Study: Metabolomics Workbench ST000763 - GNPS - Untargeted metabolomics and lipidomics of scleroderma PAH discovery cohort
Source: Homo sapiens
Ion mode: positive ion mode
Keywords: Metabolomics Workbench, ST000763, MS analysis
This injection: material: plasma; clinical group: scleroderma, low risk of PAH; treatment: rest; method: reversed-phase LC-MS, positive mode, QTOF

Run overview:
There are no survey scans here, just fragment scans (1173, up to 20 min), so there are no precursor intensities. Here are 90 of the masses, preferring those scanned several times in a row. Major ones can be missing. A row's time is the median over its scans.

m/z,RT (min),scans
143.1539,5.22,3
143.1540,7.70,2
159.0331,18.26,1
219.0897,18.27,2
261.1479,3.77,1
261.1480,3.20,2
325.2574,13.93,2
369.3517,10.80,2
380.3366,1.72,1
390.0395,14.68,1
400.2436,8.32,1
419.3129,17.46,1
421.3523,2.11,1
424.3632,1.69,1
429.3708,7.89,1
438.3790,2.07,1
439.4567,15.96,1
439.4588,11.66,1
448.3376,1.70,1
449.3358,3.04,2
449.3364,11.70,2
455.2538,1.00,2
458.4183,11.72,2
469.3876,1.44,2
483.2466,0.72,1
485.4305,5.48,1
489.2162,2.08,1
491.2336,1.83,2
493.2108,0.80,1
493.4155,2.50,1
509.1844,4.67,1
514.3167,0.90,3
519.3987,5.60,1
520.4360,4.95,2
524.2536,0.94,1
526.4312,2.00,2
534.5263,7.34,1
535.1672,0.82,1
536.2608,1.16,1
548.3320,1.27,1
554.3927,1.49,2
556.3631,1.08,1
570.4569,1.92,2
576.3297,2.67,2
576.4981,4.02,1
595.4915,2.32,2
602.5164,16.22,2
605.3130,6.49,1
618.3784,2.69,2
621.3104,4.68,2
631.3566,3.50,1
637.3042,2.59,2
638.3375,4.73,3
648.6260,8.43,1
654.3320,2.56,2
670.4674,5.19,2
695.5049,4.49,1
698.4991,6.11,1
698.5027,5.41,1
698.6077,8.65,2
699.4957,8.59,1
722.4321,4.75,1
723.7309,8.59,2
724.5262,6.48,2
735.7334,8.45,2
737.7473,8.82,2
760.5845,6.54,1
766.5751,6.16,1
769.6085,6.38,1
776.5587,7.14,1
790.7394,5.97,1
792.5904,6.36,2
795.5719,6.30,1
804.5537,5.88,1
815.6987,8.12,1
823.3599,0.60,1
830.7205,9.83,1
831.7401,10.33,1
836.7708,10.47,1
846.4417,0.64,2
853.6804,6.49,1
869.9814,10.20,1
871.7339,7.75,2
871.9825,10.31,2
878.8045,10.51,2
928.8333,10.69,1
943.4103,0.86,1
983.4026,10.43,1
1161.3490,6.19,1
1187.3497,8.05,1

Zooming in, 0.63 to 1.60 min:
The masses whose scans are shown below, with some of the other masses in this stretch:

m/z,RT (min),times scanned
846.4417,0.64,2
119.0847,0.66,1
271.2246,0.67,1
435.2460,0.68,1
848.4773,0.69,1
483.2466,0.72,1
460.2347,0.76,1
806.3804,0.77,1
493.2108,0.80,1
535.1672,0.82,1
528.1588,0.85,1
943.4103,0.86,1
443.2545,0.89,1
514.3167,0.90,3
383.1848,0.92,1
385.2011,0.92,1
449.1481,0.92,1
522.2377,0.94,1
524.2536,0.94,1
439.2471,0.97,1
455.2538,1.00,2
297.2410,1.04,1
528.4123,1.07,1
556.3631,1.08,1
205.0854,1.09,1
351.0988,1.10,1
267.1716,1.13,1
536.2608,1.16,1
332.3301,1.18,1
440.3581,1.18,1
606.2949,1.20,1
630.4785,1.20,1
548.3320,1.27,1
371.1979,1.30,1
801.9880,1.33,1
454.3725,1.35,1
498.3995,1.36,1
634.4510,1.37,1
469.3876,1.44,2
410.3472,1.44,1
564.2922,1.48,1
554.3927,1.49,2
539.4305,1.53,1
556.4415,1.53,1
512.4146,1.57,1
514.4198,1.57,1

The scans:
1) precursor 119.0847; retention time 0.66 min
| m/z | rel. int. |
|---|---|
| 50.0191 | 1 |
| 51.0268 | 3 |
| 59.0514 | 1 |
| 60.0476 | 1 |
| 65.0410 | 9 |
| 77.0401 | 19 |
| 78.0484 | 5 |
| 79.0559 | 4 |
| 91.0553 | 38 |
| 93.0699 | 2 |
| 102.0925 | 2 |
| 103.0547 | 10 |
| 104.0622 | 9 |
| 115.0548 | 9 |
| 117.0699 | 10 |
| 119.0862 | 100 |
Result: Composition C9H11+; not identified further. Estimated probability 1.00.
Peak formulas, by exact mass: 91.0553 C7H7+ (C2H4 lost); 93.0699 C7H9+ (C2H2 lost); 103.0547 C8H7+ (CH4 lost); 104.0622 C8H8+•; 119.0862 precursor

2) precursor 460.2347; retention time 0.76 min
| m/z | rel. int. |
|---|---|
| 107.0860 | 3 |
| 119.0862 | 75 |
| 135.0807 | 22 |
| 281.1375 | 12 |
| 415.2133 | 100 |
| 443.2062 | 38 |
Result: C25H34NO7+; most likely C25H30O7 as [M+NH4]+. No structure assigned. Estimated probability 0.94.
Peak formulas, by exact mass: 119.0862 C9H11+; 135.0807 C9H11O+; 281.1375 C15H21O5+; 415.2133 C24H31O6+ (CH3NO lost); 443.2062 C25H31O7+ (NH3 lost)

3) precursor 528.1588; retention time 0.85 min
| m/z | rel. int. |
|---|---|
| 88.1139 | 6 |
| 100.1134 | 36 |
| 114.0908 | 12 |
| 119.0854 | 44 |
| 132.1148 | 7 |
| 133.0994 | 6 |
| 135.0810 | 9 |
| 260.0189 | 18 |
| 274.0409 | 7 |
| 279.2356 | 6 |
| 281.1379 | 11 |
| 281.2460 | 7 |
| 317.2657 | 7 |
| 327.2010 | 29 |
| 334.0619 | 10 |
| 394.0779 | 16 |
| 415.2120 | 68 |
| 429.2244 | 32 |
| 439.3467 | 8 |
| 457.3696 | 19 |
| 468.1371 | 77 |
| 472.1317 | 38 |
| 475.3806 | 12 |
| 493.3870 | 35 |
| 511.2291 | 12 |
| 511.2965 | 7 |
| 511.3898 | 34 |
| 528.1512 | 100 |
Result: Mass differences fit C2H4O2 to 468.1371. Low-mass fragments fit 119.0854 C9H11+, 100.1134 C6H14N+.

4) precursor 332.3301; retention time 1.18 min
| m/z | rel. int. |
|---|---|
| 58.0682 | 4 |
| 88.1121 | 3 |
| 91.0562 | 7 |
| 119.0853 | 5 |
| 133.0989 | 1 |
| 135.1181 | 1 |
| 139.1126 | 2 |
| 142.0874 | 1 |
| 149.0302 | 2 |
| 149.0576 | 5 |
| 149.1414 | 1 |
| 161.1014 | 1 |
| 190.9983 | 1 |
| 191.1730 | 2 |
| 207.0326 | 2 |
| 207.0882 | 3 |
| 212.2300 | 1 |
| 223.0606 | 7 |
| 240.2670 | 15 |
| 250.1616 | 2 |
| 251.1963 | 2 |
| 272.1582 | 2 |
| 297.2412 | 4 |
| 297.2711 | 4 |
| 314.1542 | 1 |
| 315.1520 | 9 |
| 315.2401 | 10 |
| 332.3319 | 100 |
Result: Composition C23H42N+; not identified further.

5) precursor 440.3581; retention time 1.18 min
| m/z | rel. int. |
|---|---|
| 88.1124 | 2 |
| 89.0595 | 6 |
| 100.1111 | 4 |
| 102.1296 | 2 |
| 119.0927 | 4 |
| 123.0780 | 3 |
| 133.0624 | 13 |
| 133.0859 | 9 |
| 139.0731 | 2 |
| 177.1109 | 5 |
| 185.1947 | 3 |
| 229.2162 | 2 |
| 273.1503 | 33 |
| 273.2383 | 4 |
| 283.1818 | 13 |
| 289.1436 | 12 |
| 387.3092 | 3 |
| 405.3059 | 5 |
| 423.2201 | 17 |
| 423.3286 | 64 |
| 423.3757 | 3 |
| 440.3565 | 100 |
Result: Composition C22H50NO7+; not identified further. This scan alone may not settle the call.

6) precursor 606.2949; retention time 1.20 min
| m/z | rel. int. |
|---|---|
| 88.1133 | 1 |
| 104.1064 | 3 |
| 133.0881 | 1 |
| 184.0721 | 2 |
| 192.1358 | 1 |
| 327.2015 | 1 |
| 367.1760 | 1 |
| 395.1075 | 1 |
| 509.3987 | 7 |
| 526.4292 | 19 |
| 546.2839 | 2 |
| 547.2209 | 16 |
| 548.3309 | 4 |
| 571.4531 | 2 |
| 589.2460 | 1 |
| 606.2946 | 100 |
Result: Best ion formula, uncertain: C30H50KNO7P+. Another ion of the same compound would help confirm this.

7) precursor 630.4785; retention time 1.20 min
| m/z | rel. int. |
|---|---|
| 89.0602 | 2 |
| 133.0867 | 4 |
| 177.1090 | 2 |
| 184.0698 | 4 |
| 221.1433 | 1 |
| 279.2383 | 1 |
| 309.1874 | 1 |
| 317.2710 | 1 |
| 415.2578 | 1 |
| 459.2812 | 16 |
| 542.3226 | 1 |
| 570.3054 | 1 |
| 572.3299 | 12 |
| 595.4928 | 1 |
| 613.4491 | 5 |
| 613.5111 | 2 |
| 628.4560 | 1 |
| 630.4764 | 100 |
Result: C31H68NO11+; most likely C31H64O11 as [M+NH4]+. No structure assigned. Estimated probability 0.73. Class: Organooxygen compounds.
Peak formulas, by exact mass: 89.0602 C4H9O2+; 133.0867 C6H13O3+; 309.1874 C21H25O2+; 459.2812 C20H43O11+; 613.4491 C31H65O11+ (NH3 lost); 630.4764 precursor
Candidates for C31H64O11 [M+NH4]+, with the chance of each: CCCCCCCCCCCOCCOCCOCCOCCOCCOCCOCCOCCOCCOCCO: 48%; CCCCCC(CCCCC)OCCOCCOCCOCCOCCOCCOCCOCCOCCOCCO: 3%; not listed: 49%

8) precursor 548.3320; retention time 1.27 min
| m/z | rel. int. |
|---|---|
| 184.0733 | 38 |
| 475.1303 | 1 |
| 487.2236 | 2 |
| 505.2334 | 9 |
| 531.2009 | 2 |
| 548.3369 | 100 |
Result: C27H51NO8P+; most likely C27H50NO8P as [M+H]+. No structure assigned. Estimated probability 0.70.
Peak formulas, by exact mass: 184.0733 C5H15NO4P+; 548.3369 precursor

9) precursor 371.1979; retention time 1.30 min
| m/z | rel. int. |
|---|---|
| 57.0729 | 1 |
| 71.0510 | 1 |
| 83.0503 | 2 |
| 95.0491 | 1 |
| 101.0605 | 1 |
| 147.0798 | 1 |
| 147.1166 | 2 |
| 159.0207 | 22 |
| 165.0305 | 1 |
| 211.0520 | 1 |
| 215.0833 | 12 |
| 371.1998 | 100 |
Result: Reads as metal adduct ion. Estimated probability 0.51.

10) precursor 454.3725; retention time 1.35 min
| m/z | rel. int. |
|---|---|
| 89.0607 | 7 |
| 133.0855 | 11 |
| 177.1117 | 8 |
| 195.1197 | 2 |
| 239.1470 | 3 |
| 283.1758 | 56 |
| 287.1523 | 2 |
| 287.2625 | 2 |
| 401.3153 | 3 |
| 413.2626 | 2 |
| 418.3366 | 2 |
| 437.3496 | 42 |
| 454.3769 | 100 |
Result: Tentatively CCCCCCCCCCCOCCOCCOCCOCCOCCOCCO or a related isomer (C23H48O7, [M+NH4]+). Estimated probability 0.50.
Peak formulas, by exact mass: 89.0607 C4H9O2+; 133.0855 C6H13O3+; 177.1117 C8H17O4+; 283.1758 C12H27O7+; 437.3496 C23H49O7+ (NH3 lost); 454.3769 precursor
Candidates for C23H48O7 [M+NH4]+, with the chance of each: CCCCCCCCCCCOCCOCCOCCOCCOCCOCCO: 39%; CCCCCCCCCC(C)OCCOCCOCCOCCOCCOCCO (in silico): 3%; not listed: 58%

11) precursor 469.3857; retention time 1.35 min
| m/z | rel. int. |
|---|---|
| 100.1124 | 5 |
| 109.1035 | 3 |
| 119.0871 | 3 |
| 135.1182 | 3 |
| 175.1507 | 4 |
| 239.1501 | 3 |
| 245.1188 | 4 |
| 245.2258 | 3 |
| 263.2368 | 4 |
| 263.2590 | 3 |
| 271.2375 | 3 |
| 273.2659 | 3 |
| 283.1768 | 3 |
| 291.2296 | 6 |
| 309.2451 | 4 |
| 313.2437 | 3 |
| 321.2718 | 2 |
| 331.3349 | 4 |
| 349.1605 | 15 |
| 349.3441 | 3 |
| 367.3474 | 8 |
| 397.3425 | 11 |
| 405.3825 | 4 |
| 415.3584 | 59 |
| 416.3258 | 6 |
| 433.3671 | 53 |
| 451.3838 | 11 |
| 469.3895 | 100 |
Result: Mass differences fit 2 H2O to 433.3671. Low-mass fragments fit 100.1124 C6H14N+.

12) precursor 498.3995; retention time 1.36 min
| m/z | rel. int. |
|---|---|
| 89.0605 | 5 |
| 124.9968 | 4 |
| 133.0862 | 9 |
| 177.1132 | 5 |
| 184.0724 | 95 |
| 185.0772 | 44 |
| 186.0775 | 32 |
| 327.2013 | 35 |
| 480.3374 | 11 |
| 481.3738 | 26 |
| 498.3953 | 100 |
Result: Mass differences fit NH3 to 481.3738. Low-mass fragments fit 89.0605 C4H9O2+.

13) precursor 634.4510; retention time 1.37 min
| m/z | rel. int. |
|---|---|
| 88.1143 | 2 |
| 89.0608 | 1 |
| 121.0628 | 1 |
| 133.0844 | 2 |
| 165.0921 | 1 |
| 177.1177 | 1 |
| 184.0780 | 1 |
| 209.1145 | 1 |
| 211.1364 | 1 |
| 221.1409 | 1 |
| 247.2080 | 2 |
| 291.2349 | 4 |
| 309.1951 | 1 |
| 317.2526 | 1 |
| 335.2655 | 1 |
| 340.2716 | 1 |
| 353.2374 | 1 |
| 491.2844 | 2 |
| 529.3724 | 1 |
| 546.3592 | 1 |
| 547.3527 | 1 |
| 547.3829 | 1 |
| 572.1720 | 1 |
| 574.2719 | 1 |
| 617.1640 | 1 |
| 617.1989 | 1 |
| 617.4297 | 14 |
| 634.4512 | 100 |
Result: Tentatively Nonoxynol-9, CCCCCCCCCc1ccc(OCCOCCOCCOCCOCCOCCOCCOCCOCCO)cc1 (C33H60O10, [M+NH4]+). Estimated probability 0.63.
Peak formulas, by exact mass: 89.0608 C4H9O2+; 165.0921 C10H13O2+; 247.2080 C17H27O+; 491.2844 C24H43O10+; 529.3724 C29H53O8+; 547.3527 C28H51O10+ (C5H13N lost); 617.4297 C33H61O10+ (NH3 lost); 634.4512 precursor
Candidates for C33H60O10 [M+NH4]+, with the chance of each: Nonoxynol-9, CCCCCCCCCc1ccc(OCCOCCOCCOCCOCCOCCOCCOCCOCCO)cc1: 63%; CCC(C)CCC(CC)c1ccc(OCCOCCOCCOCCOCCOCCOCCOCCOCCO)cc1: 7%; CCC(C)CC(C)(CC)c1ccc(OCCOCCOCCOCCOCCOCCOCCOCCOCCO)cc1: 6%; CCCCCCC(C)(C)c1ccc(OCCOCCOCCOCCOCCOCCOCCOCCOCCO)cc1: 4%; not listed: 20%

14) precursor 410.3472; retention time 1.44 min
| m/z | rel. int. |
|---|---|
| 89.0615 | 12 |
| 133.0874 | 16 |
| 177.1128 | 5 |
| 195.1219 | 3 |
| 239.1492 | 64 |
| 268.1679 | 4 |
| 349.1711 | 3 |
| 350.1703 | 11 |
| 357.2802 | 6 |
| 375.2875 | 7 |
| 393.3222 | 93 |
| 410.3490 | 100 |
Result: C21H48NO6+; most likely C21H44O6 as [M+NH4]+. No structure assigned. Estimated probability 0.91. Class: Organooxygen compounds. This scan alone may not settle the call.
Peak formulas, by exact mass: 239.1492 C10H23O6+; 393.3222 C21H45O6+ (NH3 lost); 410.3490 precursor
Candidates for C21H44O6 [M+NH4]+, with the chance of each: 2-[2-[2-[2-(2-undecoxyethoxy)ethoxy]ethoxy]ethoxy]ethanol, CCCCCCCCCCCOCCOCCOCCOCCOCCO: 40%; CCCCCCCCCC(C)OCCOCCOCCOCCOCCO: 14%; CCCCCCCC(C)CCOCCOCCOCCOCCOCCO: 6%; not listed: 40%

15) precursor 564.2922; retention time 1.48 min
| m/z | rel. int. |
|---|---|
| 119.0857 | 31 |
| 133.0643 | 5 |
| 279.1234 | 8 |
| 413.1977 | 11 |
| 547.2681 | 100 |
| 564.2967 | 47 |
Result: Best ion formula, uncertain: C33H42NO7+. Estimated probability 0.57.
Peak formulas, by exact mass: 119.0857 C9H11+; 133.0643 C9H9O+; 279.1234 C15H19O5+; 413.1977 C24H29O6+; 547.2681 C33H39O7+ (NH3 lost); 564.2967 precursor

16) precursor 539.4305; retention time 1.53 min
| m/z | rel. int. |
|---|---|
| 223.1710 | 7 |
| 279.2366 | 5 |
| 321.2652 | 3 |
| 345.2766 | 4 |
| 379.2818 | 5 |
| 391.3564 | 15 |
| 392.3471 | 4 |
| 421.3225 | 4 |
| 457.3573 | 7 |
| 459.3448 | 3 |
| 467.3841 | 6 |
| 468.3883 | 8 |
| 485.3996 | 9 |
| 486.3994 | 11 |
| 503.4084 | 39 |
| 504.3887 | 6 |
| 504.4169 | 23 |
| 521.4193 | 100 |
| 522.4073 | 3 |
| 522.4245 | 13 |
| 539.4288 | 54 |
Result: C32H59O6+; most likely C32H58O6 as [M+H]+. No structure assigned. Estimated probability 0.70.
Peak formulas, by exact mass: 223.1710 C14H23O2+; 391.3564 C26H47O2+; 485.3996 C32H53O3+ (3 H2O lost); 503.4084 C32H55O4+ (2 H2O lost); 504.4169 C32H56O4+•; 521.4193 C32H57O5+ (H2O lost); 539.4288 precursor
Candidates for C32H58O6 [M+H]+, with the chance of each: 13,20-dioxodotriacontanedioic acid, O=C(O)CCCCCCCCCCCC(=O)CCCCCCC(=O)CCCCCCCCCCCC(=O)O: 11%; not listed: 89%

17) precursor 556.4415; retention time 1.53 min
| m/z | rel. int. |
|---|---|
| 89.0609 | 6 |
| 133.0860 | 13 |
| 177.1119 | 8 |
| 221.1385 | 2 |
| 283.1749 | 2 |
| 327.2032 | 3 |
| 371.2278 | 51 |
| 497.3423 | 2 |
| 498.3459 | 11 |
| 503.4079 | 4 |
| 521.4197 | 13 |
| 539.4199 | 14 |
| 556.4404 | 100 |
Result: Tentatively Octaethylene glycol monododecyl ether, CCCCCCCCCCCCOCCOCCOCCOCCOCCOCCOCCOCCO or a related isomer (C28H58O9, [M+NH4]+). Estimated probability 0.60.
Peak formulas, by exact mass: 89.0609 C4H9O2+; 133.0860 C6H13O3+; 177.1119 C8H17O4+; 221.1385 C10H21O5+; 327.2032 C14H31O8+; 371.2278 C16H35O9+; 539.4199 C28H59O9+ (NH3 lost); 556.4404 precursor

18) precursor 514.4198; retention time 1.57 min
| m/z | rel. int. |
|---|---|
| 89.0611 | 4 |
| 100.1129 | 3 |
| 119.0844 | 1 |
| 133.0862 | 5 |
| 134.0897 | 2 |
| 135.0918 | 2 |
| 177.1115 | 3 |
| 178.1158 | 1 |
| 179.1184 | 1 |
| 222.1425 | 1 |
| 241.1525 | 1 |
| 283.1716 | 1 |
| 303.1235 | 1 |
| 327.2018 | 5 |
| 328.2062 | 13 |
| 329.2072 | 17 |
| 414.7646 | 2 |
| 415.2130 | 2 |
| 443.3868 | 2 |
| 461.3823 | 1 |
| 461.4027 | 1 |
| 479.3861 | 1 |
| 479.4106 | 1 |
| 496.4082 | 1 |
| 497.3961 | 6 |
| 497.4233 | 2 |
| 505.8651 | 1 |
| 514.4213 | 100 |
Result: Mass differences fit NH3 to 497.3961. Low-mass fragments fit 135.0918 C8H11N2+, 100.1129 C6H14N+, 89.0611 C4H9O2+.

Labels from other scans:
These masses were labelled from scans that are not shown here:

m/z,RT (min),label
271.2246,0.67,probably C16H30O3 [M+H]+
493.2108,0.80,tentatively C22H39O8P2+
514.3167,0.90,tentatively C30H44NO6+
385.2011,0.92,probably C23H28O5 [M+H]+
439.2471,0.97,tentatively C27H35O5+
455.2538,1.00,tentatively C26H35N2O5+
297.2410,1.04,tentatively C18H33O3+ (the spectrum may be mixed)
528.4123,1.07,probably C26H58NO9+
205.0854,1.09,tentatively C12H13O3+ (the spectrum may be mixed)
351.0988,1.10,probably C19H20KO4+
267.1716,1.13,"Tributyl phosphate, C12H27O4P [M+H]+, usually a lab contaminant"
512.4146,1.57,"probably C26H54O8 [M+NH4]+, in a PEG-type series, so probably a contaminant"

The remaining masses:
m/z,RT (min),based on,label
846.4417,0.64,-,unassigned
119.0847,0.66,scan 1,C9H11+
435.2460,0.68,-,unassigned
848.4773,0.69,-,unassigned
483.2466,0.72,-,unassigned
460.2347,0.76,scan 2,probably C25H30O7 [M+NH4]+
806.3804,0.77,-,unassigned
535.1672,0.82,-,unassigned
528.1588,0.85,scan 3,unassigned
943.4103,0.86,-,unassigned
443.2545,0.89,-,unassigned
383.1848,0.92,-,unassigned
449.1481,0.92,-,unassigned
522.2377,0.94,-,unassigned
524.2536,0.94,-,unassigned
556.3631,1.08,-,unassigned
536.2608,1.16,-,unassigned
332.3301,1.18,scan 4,probably C23H42N+
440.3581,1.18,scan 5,probably C22H50NO7+
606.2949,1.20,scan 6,tentatively C30H50KNO7P+
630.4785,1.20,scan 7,probably C31H64O11 [M+NH4]+
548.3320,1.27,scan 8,probably C27H50NO8P [M+H]+
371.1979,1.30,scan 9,probably a metal adduct ion
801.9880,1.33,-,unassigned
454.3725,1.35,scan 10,"tentatively CCCCCCCCCCCOCCOCCOCCOCCOCCOCCO or an isomer, C23H48O7 [M+NH4]+, usually a lab contaminant"
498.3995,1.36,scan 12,unassigned
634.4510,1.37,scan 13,"tentatively Nonoxynol-9, C33H60O10 [M+NH4]+, usually a lab contaminant"
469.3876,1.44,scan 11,unassigned
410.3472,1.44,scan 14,probably C21H44O6 [M+NH4]+
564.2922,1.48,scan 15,tentatively C33H42NO7+
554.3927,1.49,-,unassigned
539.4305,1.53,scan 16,probably C32H58O6 [M+H]+
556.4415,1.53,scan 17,"tentatively Octaethylene glycol monododecyl ether or an isomer, C28H58O9 [M+NH4]+, usually a lab contaminant"
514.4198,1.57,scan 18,unassigned